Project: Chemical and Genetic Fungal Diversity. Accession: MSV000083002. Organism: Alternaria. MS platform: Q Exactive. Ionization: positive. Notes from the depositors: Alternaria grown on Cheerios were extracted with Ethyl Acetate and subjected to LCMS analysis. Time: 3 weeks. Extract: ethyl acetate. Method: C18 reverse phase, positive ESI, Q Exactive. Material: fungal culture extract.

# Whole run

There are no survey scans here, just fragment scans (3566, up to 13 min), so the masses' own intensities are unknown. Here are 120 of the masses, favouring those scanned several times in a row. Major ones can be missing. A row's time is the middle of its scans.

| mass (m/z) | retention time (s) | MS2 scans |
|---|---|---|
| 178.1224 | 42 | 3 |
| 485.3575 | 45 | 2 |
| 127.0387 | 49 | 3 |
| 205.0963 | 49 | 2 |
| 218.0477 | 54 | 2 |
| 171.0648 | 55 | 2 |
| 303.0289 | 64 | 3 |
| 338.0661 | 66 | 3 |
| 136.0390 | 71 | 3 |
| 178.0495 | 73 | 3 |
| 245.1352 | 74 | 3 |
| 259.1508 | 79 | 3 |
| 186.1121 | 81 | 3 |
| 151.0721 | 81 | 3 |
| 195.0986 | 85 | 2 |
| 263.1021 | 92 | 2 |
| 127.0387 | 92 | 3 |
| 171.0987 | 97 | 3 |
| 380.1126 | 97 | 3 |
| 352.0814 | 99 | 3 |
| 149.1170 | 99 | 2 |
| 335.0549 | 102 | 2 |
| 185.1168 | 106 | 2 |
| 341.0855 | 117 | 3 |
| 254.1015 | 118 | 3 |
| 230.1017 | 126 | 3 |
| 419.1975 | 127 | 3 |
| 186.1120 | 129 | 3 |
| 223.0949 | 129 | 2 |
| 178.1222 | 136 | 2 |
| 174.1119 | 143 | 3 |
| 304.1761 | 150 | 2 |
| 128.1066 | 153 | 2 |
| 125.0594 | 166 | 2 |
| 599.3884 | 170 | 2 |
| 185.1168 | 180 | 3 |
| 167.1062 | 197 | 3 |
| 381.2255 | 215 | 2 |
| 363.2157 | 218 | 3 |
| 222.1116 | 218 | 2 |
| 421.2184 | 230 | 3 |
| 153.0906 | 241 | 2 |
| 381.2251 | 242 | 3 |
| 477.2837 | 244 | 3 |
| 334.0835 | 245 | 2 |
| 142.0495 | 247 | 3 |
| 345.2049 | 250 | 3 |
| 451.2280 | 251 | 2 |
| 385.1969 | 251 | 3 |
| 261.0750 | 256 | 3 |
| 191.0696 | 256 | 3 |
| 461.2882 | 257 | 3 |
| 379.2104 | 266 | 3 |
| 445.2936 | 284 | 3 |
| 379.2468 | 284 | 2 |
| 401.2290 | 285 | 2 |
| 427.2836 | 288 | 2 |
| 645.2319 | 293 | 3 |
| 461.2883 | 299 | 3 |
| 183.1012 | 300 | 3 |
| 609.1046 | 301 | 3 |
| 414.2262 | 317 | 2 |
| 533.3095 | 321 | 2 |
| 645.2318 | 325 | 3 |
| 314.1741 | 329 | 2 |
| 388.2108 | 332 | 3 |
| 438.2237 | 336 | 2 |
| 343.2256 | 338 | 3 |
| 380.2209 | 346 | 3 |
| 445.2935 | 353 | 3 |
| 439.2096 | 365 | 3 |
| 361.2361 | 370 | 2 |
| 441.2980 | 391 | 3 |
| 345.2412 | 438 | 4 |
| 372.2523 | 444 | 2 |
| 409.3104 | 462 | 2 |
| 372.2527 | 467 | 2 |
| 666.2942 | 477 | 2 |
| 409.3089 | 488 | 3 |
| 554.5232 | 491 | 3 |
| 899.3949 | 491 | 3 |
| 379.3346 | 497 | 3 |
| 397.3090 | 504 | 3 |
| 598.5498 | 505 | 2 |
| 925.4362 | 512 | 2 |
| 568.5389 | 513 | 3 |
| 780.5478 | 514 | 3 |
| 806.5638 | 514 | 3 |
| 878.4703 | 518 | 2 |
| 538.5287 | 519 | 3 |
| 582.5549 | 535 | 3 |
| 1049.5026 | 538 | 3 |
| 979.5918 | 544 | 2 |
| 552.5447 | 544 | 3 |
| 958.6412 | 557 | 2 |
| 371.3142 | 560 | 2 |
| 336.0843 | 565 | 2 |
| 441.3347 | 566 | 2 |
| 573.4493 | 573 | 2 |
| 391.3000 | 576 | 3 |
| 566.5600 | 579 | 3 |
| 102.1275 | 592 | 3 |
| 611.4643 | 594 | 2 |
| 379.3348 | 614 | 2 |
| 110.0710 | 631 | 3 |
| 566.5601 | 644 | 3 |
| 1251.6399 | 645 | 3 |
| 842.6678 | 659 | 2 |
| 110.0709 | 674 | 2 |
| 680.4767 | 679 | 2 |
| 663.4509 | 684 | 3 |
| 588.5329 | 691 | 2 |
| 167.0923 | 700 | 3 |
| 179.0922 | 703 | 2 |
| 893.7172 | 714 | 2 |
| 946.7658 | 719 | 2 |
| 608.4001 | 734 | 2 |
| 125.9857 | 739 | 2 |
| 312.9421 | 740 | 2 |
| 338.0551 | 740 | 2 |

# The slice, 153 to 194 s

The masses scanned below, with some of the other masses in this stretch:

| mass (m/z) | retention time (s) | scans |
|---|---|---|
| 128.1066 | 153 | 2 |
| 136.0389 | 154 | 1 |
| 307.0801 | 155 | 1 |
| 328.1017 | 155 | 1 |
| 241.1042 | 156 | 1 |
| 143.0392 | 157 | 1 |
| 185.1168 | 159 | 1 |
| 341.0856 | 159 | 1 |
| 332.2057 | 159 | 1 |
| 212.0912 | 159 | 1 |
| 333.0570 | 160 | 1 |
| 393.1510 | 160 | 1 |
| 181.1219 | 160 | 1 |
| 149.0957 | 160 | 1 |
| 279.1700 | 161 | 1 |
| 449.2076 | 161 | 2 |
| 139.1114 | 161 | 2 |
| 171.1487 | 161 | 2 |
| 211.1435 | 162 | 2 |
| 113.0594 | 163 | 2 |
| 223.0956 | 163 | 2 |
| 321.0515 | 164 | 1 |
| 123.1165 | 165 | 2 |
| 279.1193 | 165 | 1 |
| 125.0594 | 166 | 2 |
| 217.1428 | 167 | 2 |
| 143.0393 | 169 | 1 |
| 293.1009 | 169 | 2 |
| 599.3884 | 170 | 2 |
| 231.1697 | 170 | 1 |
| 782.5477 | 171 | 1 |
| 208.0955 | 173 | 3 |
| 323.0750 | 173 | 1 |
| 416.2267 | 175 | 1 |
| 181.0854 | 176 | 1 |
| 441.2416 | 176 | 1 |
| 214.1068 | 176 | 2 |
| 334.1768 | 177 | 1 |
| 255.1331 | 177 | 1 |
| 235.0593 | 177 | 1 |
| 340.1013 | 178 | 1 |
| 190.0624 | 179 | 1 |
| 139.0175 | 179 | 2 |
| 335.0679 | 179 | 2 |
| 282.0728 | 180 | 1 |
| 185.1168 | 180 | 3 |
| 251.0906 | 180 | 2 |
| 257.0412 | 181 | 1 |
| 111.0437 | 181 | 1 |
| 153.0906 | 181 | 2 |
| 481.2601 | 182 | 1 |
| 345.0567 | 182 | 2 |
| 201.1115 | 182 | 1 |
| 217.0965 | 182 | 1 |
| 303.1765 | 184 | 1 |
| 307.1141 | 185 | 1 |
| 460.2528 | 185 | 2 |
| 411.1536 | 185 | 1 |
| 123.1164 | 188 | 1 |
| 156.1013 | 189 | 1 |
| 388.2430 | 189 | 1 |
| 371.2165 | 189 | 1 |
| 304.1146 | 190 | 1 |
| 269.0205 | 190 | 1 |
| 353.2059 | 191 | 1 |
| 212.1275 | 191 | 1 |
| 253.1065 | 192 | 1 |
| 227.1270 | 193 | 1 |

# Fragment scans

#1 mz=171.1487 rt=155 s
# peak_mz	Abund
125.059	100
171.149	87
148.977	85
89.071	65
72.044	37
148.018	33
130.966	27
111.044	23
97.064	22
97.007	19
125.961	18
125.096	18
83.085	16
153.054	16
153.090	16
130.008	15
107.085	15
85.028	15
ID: Ion formula probably C9H19N2O+. Much of the strong signal is not assigned to this ion.

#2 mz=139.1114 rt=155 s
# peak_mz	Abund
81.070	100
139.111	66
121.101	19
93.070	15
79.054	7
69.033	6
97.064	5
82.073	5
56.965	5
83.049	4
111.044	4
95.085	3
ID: Ion formula C9H15O+; adduct and structure open. (p = 1.00).
Fragment ions:
139.111 = C9H15O+ precursor
97.064 = C6H9O+ (C3H6 lost)
93.070 = C7H9+ (C2H6O lost)
81.070 = C6H9+ (C3H6O lost)
79.054 = C6H7+ (C3H8O lost)
69.033 = C4H5O+ (C5H10 lost)

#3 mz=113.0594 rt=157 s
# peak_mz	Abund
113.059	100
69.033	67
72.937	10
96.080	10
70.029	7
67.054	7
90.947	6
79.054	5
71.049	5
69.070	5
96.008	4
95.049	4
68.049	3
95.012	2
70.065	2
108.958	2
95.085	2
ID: Ion formula C6H9O2+; adduct and structure open. (p = 1.00).
Fragment ions:
113.059 = C6H9O2+ precursor
95.049 = C6H7O+ (H2O lost)
71.049 = C4H7O+ (C2H2O lost)
69.070 = C5H9+ (CO2 lost)
69.033 = C4H5O+ (C2H4O lost)
67.054 = C5H7+ (CH2O2 lost)
Chance of each structure for C6H10O3 [M+H-H2O]+:
(Hydroxyethyl)methacrylate, C=C(C)C(=O)OCCO: 0.14
none of these: 0.86

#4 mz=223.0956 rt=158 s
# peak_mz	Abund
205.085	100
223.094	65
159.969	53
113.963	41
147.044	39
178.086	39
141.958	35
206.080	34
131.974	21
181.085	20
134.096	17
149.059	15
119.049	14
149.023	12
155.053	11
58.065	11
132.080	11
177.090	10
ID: C12H15O4+; most likely C12H14O4 as [M+H]+. No structure assigned.

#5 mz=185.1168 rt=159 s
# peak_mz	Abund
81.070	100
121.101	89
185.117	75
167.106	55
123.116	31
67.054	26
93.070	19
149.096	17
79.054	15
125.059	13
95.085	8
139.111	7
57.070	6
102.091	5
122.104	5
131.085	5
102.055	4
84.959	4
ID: Ion formula C10H17O3+; adduct and structure open. (p = 1.00).
Fragment ions:
185.117 = C10H17O3+ precursor
167.106 = C10H15O2+ (H2O lost)
149.096 = C10H13O+ (2 H2O lost)
139.111 = C9H15O+ (CH2O2 lost)
131.085 = C10H11+ (3 H2O lost)
125.059 = C7H9O2+ (C3H8O lost)
123.116 = C9H15+ (CH2O3 lost)
95.085 = C7H11+ (C3H6O3 lost)
93.070 = C7H9+ (C3H8O3 lost)
81.070 = C6H9+ (C4H8O3 lost)
79.054 = C6H7+ (C4H10O3 lost)
67.054 = C5H7+ (C5H10O3 lost)
57.070 = C4H9+ (C6H8O3 lost)

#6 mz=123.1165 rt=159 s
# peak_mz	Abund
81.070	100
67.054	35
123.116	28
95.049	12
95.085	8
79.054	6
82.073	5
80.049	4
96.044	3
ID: Ion formula C9H15+; adduct and structure open. (p = 1.00).
Fragment ions:
123.116 = C9H15+ precursor
95.085 = C7H11+ (C2H4 lost)
81.070 = C6H9+ (C3H6 lost)
79.054 = C6H7+ (C3H8 lost)
67.054 = C5H7+ (C4H8 lost)

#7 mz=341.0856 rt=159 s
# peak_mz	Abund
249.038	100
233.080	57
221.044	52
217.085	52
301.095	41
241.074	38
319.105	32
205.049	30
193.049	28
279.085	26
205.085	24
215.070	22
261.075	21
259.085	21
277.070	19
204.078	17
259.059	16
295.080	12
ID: C15H17O9+; most likely C15H16O9 as [M+H]+. No structure assigned. (p = 0.96).
Fragment ions:
295.080 = C14H15O7+ (CH2O2 lost)
279.085 = C14H15O6+ (CH2O3 lost)
277.070 = C14H13O6+ (CH2O2 + H2O lost)
261.075 = C14H13O5+ (CH4O4 lost)
259.059 = C14H11O5+
249.038 = C12H9O6+ (C3H8O3 lost)
233.080 = C13H13O4+ (C2H4O5 lost)
221.044 = C11H9O5+ (C4H8O4 lost)
217.085 = C13H13O3+ (C2H4O6 lost)
215.070 = C13H11O3+ (C2H6O6 lost)
205.085 = C12H13O3+ (C3H4O6 lost)
205.049 = C11H9O4+ (C4H8O5 lost)
204.078 = C12H12O3+•
193.049 = C10H9O4+ (C5H8O5 lost)

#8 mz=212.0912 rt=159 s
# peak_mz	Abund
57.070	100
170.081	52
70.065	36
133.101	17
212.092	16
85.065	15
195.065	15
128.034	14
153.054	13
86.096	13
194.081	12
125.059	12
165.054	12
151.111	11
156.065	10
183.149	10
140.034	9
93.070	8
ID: Ion formula C10H14NO4+; adduct and structure open. (p = 1.00).
Fragment ions:
212.092 = C10H14NO4+ precursor
195.065 = C10H11O4+ (NH3 lost)
194.081 = C10H12NO3+ (H2O lost)
170.081 = C8H12NO3+ (C2H2O lost)
165.054 = C9H9O3+ (CH5NO lost)
156.065 = C7H10NO3+ (C3H4O lost)
153.054 = C8H9O3+ (C2H5NO lost)
140.034 = C6H6NO3+ (C4H8O lost)
128.034 = C5H6NO3+ (C5H8O lost)
125.059 = C7H9O2+ (C3H5NO2 lost)
93.070 = C7H9+ (C3H5NO4 lost)
85.065 = C5H9O+ (C5H5NO3 lost)
70.065 = C4H8N+ (C6H6O4 lost)
57.070 = C4H9+ (C6H5NO4 lost)

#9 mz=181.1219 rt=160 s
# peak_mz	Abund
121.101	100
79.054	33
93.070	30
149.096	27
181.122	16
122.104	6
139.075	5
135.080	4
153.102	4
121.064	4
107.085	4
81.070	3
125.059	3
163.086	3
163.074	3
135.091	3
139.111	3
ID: Ion formula C11H17O2+; adduct and structure open. (p = 1.00).
Fragment ions:
181.122 = C11H17O2+ precursor
149.096 = C10H13O+ (CH4O lost)
139.075 = C8H11O2+ (C3H6 lost)
135.080 = C9H11O+ (C2H6O lost)
93.070 = C7H9+ (C4H8O2 lost)
79.054 = C6H7+ (C5H10O2 lost)

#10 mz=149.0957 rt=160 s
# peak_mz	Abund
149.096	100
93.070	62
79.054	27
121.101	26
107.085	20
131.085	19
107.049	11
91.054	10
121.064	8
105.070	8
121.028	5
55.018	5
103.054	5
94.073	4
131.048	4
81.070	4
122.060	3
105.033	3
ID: Ion formula C10H13O+; adduct and structure open. (p = 1.00).
Fragment ions:
149.096 = C10H13O+ precursor
131.085 = C10H11+ (H2O lost)
121.064 = C8H9O+ (C2H4 lost)
107.085 = C8H11+ (C2H2O lost)
107.049 = C7H7O+ (C3H6 lost)
105.070 = C8H9+ (C2H4O lost)
105.033 = C7H5O+ (C3H8 lost)
103.054 = C8H7+ (C2H6O lost)
93.070 = C7H9+ (C3H4O lost)
91.054 = C7H7+ (C3H6O lost)
81.070 = C6H9+ (C4H4O lost)
79.054 = C6H7+ (C4H6O lost)
55.018 = C3H3O+ (C7H10 lost)

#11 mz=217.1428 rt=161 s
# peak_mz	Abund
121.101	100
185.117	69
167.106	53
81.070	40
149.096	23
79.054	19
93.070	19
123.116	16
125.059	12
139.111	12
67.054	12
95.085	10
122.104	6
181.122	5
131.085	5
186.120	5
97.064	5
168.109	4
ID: C11H21O4+; most likely C11H20O4 as [M+H]+. No structure assigned. (p = 0.98).
Fragment ions:
185.117 = C10H17O3+ (CH4O lost)
181.122 = C11H17O2+ (2 H2O lost)
167.106 = C10H15O2+
149.096 = C10H13O+
139.111 = C9H15O+ (C2H6O3 lost)
131.085 = C10H11+
123.116 = C9H15+ (C2H6O4 lost)
97.064 = C6H9O+ (C5H12O3 lost)
95.085 = C7H11+ (C4H10O4 lost)
93.070 = C7H9+
81.070 = C6H9+ (C5H12O4 lost)
79.054 = C6H7+
67.054 = C5H7+ (C6H14O4 lost)

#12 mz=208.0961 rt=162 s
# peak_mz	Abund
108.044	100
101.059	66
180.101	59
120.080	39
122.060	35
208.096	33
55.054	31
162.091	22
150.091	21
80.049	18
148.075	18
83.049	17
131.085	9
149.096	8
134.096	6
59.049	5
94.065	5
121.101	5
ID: Ion formula C11H14NO3+; adduct and structure open. (p = 0.99).
Fragment ions:
208.096 = C11H14NO3+ precursor
180.101 = C10H14NO2+ (CO lost)
162.091 = C10H12NO+ (CH2O2 lost)
150.091 = C9H12NO+ (C2H2O2 lost)
149.096 = C10H13O+ (CHNO2 lost)
148.075 = C9H10NO+ (C2H4O2 lost)
134.096 = C9H12N+ (C2H2O3 lost)
131.085 = C10H11+ (CH3NO3 lost)
122.060 = C7H8NO+ (C4H6O2 lost)
120.080 = C8H10N+ (C3H4O3 lost)
108.044 = C6H6NO+ (C5H8O2 lost)
101.059 = C5H9O2+ (C6H5NO lost)
94.065 = C6H8N+ (C5H6O3 lost)
83.049 = C5H7O+ (C6H7NO2 lost)
80.049 = C5H6N+ (C6H8O3 lost)
59.049 = C3H7O+ (C8H7NO2 lost)
55.054 = C4H7+ (C7H7NO3 lost)

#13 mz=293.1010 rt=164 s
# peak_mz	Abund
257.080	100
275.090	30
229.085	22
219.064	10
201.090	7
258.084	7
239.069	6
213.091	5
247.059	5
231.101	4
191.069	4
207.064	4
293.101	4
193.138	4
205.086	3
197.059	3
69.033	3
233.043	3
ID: Tentative: Altenuene (C15H16O6, [M+H]+), COc1cc(O)c2c(c1)C1=CC(O)C(O)CC1(C)OC2=O, or a close isomer.
Fragment ions:
293.101 = C15H17O6+ precursor
275.090 = C15H15O5+ (H2O lost)
257.080 = C15H13O4+ (2 H2O lost)
239.069 = C15H11O3+ (3 H2O lost)
231.101 = C14H15O3+ (CH2O3 lost)
229.085 = C14H13O3+ (CH2O2 + H2O lost)
213.091 = C14H13O2+ (CH4O4 lost)
201.090 = C13H13O2+ (C2H4O4 lost)
197.059 = C13H9O2+
69.033 = C4H5O+

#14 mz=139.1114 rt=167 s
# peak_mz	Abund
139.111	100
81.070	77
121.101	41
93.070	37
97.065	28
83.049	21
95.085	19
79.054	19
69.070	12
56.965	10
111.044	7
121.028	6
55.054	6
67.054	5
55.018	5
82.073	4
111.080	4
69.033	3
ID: Ion formula C9H15O+; adduct and structure open. (p = 1.00).
Fragment ions:
139.111 = C9H15O+ precursor
111.080 = C7H11O+ (C2H4 lost)
97.065 = C6H9O+ (C3H6 lost)
95.085 = C7H11+ (C2H4O lost)
93.070 = C7H9+ (C2H6O lost)
83.049 = C5H7O+ (C4H8 lost)
81.070 = C6H9+ (C3H6O lost)
79.054 = C6H7+ (C3H8O lost)
69.070 = C5H9+ (C4H6O lost)
69.033 = C4H5O+ (C5H10 lost)
67.054 = C5H7+ (C4H8O lost)
55.054 = C4H7+ (C5H8O lost)
55.018 = C3H3O+ (C6H12 lost)

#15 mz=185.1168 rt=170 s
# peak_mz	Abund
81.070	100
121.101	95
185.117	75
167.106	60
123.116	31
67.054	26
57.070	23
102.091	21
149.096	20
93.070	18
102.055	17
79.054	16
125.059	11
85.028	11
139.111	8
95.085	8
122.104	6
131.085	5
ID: Ion formula C10H17O3+; adduct and structure open. (p = 1.00).
Fragment ions:
185.117 = C10H17O3+ precursor
167.106 = C10H15O2+ (H2O lost)
149.096 = C10H13O+ (2 H2O lost)
139.111 = C9H15O+ (CH2O2 lost)
131.085 = C10H11+ (3 H2O lost)
125.059 = C7H9O2+ (C3H8O lost)
123.116 = C9H15+ (CH2O3 lost)
95.085 = C7H11+ (C3H6O3 lost)
93.070 = C7H9+ (C3H8O3 lost)
85.028 = C4H5O2+ (C6H12O lost)
81.070 = C6H9+ (C4H8O3 lost)
79.054 = C6H7+ (C4H10O3 lost)
67.054 = C5H7+ (C5H10O3 lost)
57.070 = C4H9+ (C6H8O3 lost)

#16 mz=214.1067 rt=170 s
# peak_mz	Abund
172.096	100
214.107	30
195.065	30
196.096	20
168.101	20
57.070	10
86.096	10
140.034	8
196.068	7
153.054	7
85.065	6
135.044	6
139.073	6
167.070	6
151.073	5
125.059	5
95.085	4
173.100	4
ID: C10H16NO4+; most likely C10H15NO4 as [M+H]+. No structure assigned. (p = 0.90).
Fragment ions:
214.107 = C10H16NO4+ precursor
196.096 = C10H14NO3+ (H2O lost)
172.096 = C8H14NO3+ (C2H2O lost)
168.101 = C9H14NO2+ (CH2O2 lost)
167.070 = C9H11O3+ (CH5NO lost)
153.054 = C8H9O3+ (C2H7NO lost)
140.034 = C6H6NO3+ (C4H10O lost)
135.044 = C8H7O2+
125.059 = C7H9O2+ (C3H7NO2 lost)
86.096 = C5H12N+ (C5H4O4 lost)
85.065 = C5H9O+ (C5H7NO3 lost)
57.070 = C4H9+ (C6H7NO4 lost)

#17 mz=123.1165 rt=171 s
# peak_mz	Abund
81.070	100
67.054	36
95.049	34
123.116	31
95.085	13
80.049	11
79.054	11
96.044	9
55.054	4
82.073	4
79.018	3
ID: Ion formula C9H15+; adduct and structure open. (p = 0.98).
Fragment ions:
123.116 = C9H15+ precursor
95.085 = C7H11+ (C2H4 lost)
81.070 = C6H9+ (C3H6 lost)
79.054 = C6H7+ (C3H8 lost)
67.054 = C5H7+ (C4H8 lost)

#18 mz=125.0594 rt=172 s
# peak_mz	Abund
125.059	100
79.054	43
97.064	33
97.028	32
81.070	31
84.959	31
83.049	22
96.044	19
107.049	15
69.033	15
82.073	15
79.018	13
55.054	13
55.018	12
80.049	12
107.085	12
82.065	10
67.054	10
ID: C7H9O2+; most likely C7H8O2 as [M+H]+. No structure assigned. (p = 0.75).
Fragment ions:
125.059 = C7H9O2+ precursor
107.049 = C7H7O+ (H2O lost)
97.064 = C6H9O+ (CO lost)
97.028 = C5H5O2+ (C2H4 lost)
83.049 = C5H7O+ (C2H2O lost)
81.070 = C6H9+ (CO2 lost)
79.054 = C6H7+ (CH2O2 lost)
79.018 = C5H3O+ (C2H6O lost)
69.033 = C4H5O+ (C3H4O lost)
67.054 = C5H7+ (C2H2O2 lost)
55.054 = C4H7+ (C3H2O2 lost)
55.018 = C3H3O+ (C4H6O lost)

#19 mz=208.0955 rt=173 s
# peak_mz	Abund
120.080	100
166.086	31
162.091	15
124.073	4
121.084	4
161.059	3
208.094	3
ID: Neutral formula C11H13NO3 ([M+H]+); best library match N-acetylphenylalanine, SMILES CC(=O)NC(Cc1ccccc1)C(=O)O. Stereochemistry is not determined. Belongs to Organic acids and derivatives / Carboxylic acids and derivatives.
Fragment ions:
208.094 = C11H14NO3+ precursor
166.086 = C9H12NO2+ (C2H2O lost)
162.091 = C10H12NO+ (CH2O2 lost)
120.080 = C8H10N+ phenylalanine immonium

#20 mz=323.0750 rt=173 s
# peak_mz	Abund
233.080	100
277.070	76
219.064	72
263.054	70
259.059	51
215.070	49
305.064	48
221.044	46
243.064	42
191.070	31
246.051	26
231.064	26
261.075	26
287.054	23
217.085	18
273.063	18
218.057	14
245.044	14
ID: C15H15O8+; most likely C15H14O8 as [M+H]+. No structure assigned. (p = 0.99).
Fragment ions:
305.064 = C15H13O7+ (H2O lost)
287.054 = C15H11O6+ (2 H2O lost)
277.070 = C14H13O6+ (CH2O2 lost)
263.054 = C13H11O6+ (C2H4O2 lost)
261.075 = C14H13O5+ (CH2O3 lost)
259.059 = C14H11O5+ (CH2O2 + H2O lost)
246.051 = C13H10O5+•
245.044 = C13H9O5+ (C2H6O3 lost)
243.064 = C14H11O4+ (CH4O4 lost)
233.080 = C13H13O4+ (C2H2O4 lost)
231.064 = C13H11O4+ (C2H4O4 lost)
221.044 = C11H9O5+ (C4H6O3 lost)
219.064 = C12H11O4+ (C3H4O4 lost)
218.057 = C12H10O4+•
217.085 = C13H13O3+ (C2H2O5 lost)
215.070 = C13H11O3+ (C2H4O5 lost)
191.070 = C11H11O3+ (C4H4O5 lost)
Chance of each structure for C15H14O8 [M+H]+:
COc1cc(O)c(C(=O)O)c(C2=CC(=O)OC2(C)CC(=O)O)c1: 0.20
COc1cc(O)c2c(c1)C(=CC(=O)O)C(C)(CC(=O)O)OC2=O: 0.05
COc1cc(O)c2c(c1)C1(CC(=O)OC1(C)CC(=O)O)OC2=O: 0.04
COc1cc(O)c2c(c1)C1(CC(=O)O)OC(=O)CC1(C)OC2=O: 0.04
COc1cc(O)c(C(=O)O)c(C2C(=O)OC(C(=O)O)C=C2C)c1: 0.03
none of these: 0.64

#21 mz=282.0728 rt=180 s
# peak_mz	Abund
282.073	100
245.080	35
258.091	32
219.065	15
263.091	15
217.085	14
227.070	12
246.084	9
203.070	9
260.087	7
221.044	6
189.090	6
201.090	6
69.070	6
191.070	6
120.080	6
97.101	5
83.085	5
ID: Ion formula C14H13NNaO4+; adduct and structure open. This ion alone may not settle the call. (p = 0.93).
Fragment ions:
282.073 = C14H13NNaO4+ precursor
245.080 = C14H13O4+ (NNa lost)
227.070 = C14H11O3+ (H2NNaO lost)
221.044 = C12H8NNaO2+•
219.065 = C12H11O4+ (C2H2NNa lost)
217.085 = C13H13O3+ (CNNaO lost)
203.070 = C12H11O3+ (C2H2NNaO lost)
201.090 = C13H13O2+ (CNNaO2 lost)
191.070 = C11H11O3+ (C3H2NNaO lost)
189.090 = C12H13O2+ (C2NNaO2 lost)
120.080 = C8H10N+ (C6H3NaO4 lost)
69.070 = C5H9+

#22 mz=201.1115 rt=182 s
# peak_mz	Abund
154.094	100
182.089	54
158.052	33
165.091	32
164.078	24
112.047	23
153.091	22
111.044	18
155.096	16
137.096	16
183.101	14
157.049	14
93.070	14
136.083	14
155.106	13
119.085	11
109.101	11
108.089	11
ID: Ion formula C10H17O4+; adduct and structure open. This scan alone may not settle the call. Much of the strong signal is not assigned to this ion.

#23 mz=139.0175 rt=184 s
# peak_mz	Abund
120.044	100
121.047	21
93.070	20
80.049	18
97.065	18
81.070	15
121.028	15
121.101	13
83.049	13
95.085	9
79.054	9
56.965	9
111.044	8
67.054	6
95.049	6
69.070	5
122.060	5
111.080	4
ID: Unknown.

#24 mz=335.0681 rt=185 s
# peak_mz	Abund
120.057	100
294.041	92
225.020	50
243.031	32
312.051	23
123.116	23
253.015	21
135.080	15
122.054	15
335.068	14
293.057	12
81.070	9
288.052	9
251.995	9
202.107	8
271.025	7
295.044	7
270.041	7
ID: Losses from the precursor: C2H2O to 293.057. Fragments with one fitting formula: 135.080 C9H11O+, 123.116 C9H15+, 81.070 C6H9+.

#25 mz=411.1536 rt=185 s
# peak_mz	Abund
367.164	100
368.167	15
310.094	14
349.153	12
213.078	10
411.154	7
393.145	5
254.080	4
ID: C22H23N2O6+; most likely C22H22N2O6 as [M+H]+. No structure assigned. (p = 0.76).
Fragment ions:
411.154 = C22H23N2O6+ precursor
393.145 = C22H21N2O5+ (H2O lost)
367.164 = C21H23N2O4+ (CO2 lost)
349.153 = C21H21N2O3+ (CH2O3 lost)
310.094 = C17H14N2O4+•
213.078 = C13H11NO2+•

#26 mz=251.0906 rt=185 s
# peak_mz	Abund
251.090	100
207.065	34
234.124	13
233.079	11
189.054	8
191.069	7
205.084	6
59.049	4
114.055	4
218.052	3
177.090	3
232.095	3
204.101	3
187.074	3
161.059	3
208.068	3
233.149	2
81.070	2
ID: Ion formula C13H15O5+; adduct and structure open. This scan alone may not settle the call. (p = 0.97).
Fragment ions:
251.090 = C13H15O5+ precursor
207.065 = C11H11O4+ (C2H4O lost)
191.069 = C11H11O3+ (C2H4O2 lost)
189.054 = C11H9O3+ (C2H6O2 lost)
187.074 = C12H11O2+ (CH2O2 + H2O lost)
177.090 = C11H13O2+ (C2H2O3 lost)
161.059 = C10H9O2+ (C3H6O3 lost)
81.070 = C6H9+ (C7H6O5 lost)
59.049 = C3H7O+ (C10H8O4 lost)

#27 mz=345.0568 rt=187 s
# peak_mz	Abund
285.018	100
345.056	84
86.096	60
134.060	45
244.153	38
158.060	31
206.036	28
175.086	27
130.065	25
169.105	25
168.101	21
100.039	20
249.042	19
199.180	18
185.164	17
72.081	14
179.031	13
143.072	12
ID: Fragments with one fitting formula: 130.065 C9H8N+, 100.039 C4H6NO2+, 86.096 C5H12N+, 72.081 C4H10N+.

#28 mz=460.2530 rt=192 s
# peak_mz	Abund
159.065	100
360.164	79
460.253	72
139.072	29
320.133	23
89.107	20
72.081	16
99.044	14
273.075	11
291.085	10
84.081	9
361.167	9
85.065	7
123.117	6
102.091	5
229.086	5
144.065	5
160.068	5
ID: C22H38NO9+; most likely C22H37NO9 as [M+H]+. No structure assigned. (p = 0.76).
Fragment ions:
460.253 = C22H38NO9+ precursor
360.164 = C16H26NO8+ (C6H12O lost)
320.133 = C13H22NO8+ (C9H16O lost)
229.086 = C14H13O3+
159.065 = C7H11O4+
144.065 = C6H10NO3+
123.117 = C9H15+
102.091 = C5H12NO+
99.044 = C5H7O2+
85.065 = C5H9O+
84.081 = C5H10N+
72.081 = C4H10N+
Chance of each structure for C22H37NO9 [M+H]+:
COC(=O)CCC(=O)OCCOC(=O)CCC(=O)OCCN1C(C)(C)CC(O)CC1(C)C (in silico): 0.18
none of these: 0.82

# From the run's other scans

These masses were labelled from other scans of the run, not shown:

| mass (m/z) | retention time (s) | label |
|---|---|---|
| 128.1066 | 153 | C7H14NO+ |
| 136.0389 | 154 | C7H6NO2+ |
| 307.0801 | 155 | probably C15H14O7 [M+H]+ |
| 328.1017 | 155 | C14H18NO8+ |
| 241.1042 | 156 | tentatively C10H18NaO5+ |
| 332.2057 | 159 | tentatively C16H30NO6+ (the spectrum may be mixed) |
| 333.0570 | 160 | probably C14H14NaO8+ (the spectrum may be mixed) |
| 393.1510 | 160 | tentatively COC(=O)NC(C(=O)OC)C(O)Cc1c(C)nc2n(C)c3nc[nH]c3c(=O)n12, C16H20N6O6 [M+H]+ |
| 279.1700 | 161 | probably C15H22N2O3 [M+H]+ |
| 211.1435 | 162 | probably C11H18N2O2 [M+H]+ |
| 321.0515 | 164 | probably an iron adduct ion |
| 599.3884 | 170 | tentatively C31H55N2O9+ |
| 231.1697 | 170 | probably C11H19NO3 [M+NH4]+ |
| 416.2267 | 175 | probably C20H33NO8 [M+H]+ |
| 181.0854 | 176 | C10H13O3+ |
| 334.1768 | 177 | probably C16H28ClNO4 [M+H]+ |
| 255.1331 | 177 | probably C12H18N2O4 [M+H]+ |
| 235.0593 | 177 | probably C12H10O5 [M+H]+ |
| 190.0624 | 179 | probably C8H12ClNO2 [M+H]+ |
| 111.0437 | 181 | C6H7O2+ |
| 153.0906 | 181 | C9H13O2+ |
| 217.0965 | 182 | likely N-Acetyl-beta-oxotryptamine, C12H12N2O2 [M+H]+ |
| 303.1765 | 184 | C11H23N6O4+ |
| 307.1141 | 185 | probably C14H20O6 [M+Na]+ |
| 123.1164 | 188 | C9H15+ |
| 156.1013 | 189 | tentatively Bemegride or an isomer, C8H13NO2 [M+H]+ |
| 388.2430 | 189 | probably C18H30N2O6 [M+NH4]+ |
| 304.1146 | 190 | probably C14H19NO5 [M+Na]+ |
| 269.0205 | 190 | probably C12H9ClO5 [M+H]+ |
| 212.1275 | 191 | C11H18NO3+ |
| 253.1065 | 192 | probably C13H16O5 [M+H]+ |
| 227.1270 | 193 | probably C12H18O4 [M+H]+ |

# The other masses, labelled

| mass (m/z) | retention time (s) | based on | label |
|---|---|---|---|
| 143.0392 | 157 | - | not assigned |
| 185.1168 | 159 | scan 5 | C10H17O3+ |
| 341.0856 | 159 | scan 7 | probably C15H16O9 [M+H]+ |
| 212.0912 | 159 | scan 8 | C10H14NO4+ |
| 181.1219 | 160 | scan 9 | C11H17O2+ |
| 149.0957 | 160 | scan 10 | C10H13O+ |
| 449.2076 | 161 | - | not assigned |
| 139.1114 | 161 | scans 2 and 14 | C9H15O+ |
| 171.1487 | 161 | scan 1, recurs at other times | tentatively C9H19N2O+ (the spectrum may be mixed) (perhaps background, or a peak's tail) |
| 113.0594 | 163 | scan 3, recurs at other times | C6H9O2+ (perhaps background, or a peak's tail) |
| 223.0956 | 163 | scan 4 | probably C12H14O4 [M+H]+ |
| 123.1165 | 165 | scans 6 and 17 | C9H15+ |
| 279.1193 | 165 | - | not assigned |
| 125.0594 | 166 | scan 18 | probably C7H8O2 [M+H]+ |
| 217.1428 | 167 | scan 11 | probably C11H20O4 [M+H]+ |
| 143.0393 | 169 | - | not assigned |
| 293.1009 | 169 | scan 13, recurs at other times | tentatively Altenuene or an isomer, C15H16O6 [M+H]+ (perhaps background, or a peak's tail) |
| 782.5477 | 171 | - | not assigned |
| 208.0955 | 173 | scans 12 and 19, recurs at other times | putatively N-acetylphenylalanine, C11H13NO3 [M+H]+ (perhaps background, or a peak's tail) |
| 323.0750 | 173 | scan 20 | probably C15H14O8 [M+H]+ |
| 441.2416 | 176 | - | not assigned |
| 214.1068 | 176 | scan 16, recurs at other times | probably C10H15NO4 [M+H]+ (perhaps background, or a peak's tail) |
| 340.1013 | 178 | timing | probably [M+NH4]+ of the molecule that gives 323.0750 (C15H14O8) |
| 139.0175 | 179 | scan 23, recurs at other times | not assigned (perhaps background, or a peak's tail) |
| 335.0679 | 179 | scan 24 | not assigned |
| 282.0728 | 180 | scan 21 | probably C14H13NNaO4+ |
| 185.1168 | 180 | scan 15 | C10H17O3+ |
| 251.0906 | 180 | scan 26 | probably C13H15O5+ |
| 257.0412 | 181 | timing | probably [M+Na]+ of the molecule that gives 235.0593 (C12H10O5) |
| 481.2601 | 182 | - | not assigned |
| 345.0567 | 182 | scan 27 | not assigned |
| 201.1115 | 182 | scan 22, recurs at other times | probably C10H17O4+ (the spectrum may be mixed) (perhaps background, or a peak's tail) |
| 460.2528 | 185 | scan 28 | probably C22H37NO9 [M+H]+ |
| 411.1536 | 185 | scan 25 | probably C22H22N2O6 [M+H]+ |
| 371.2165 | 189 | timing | probably [M+H]+ of the molecule that gives 388.2430 (C18H30N2O6) |
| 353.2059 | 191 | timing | probably [M+H-H2O]+ of the molecule that gives 388.2430 (C18H30N2O6) |

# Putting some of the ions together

- At 173 s, 2 masses probably come from one molecule, C15H14O8: 323.0750 [M+H]+ and 340.1013 [M+NH4]+.
- At 177 s, 2 masses probably come from one molecule, C12H10O5: 235.0593 [M+H]+ and 257.0412 [M+Na]+.
- At 189 s, 3 masses probably come from one molecule, C18H30N2O6: 388.2430 [M+NH4]+, 371.2165 [M+H]+ and 353.2059 [M+H-H2O]+.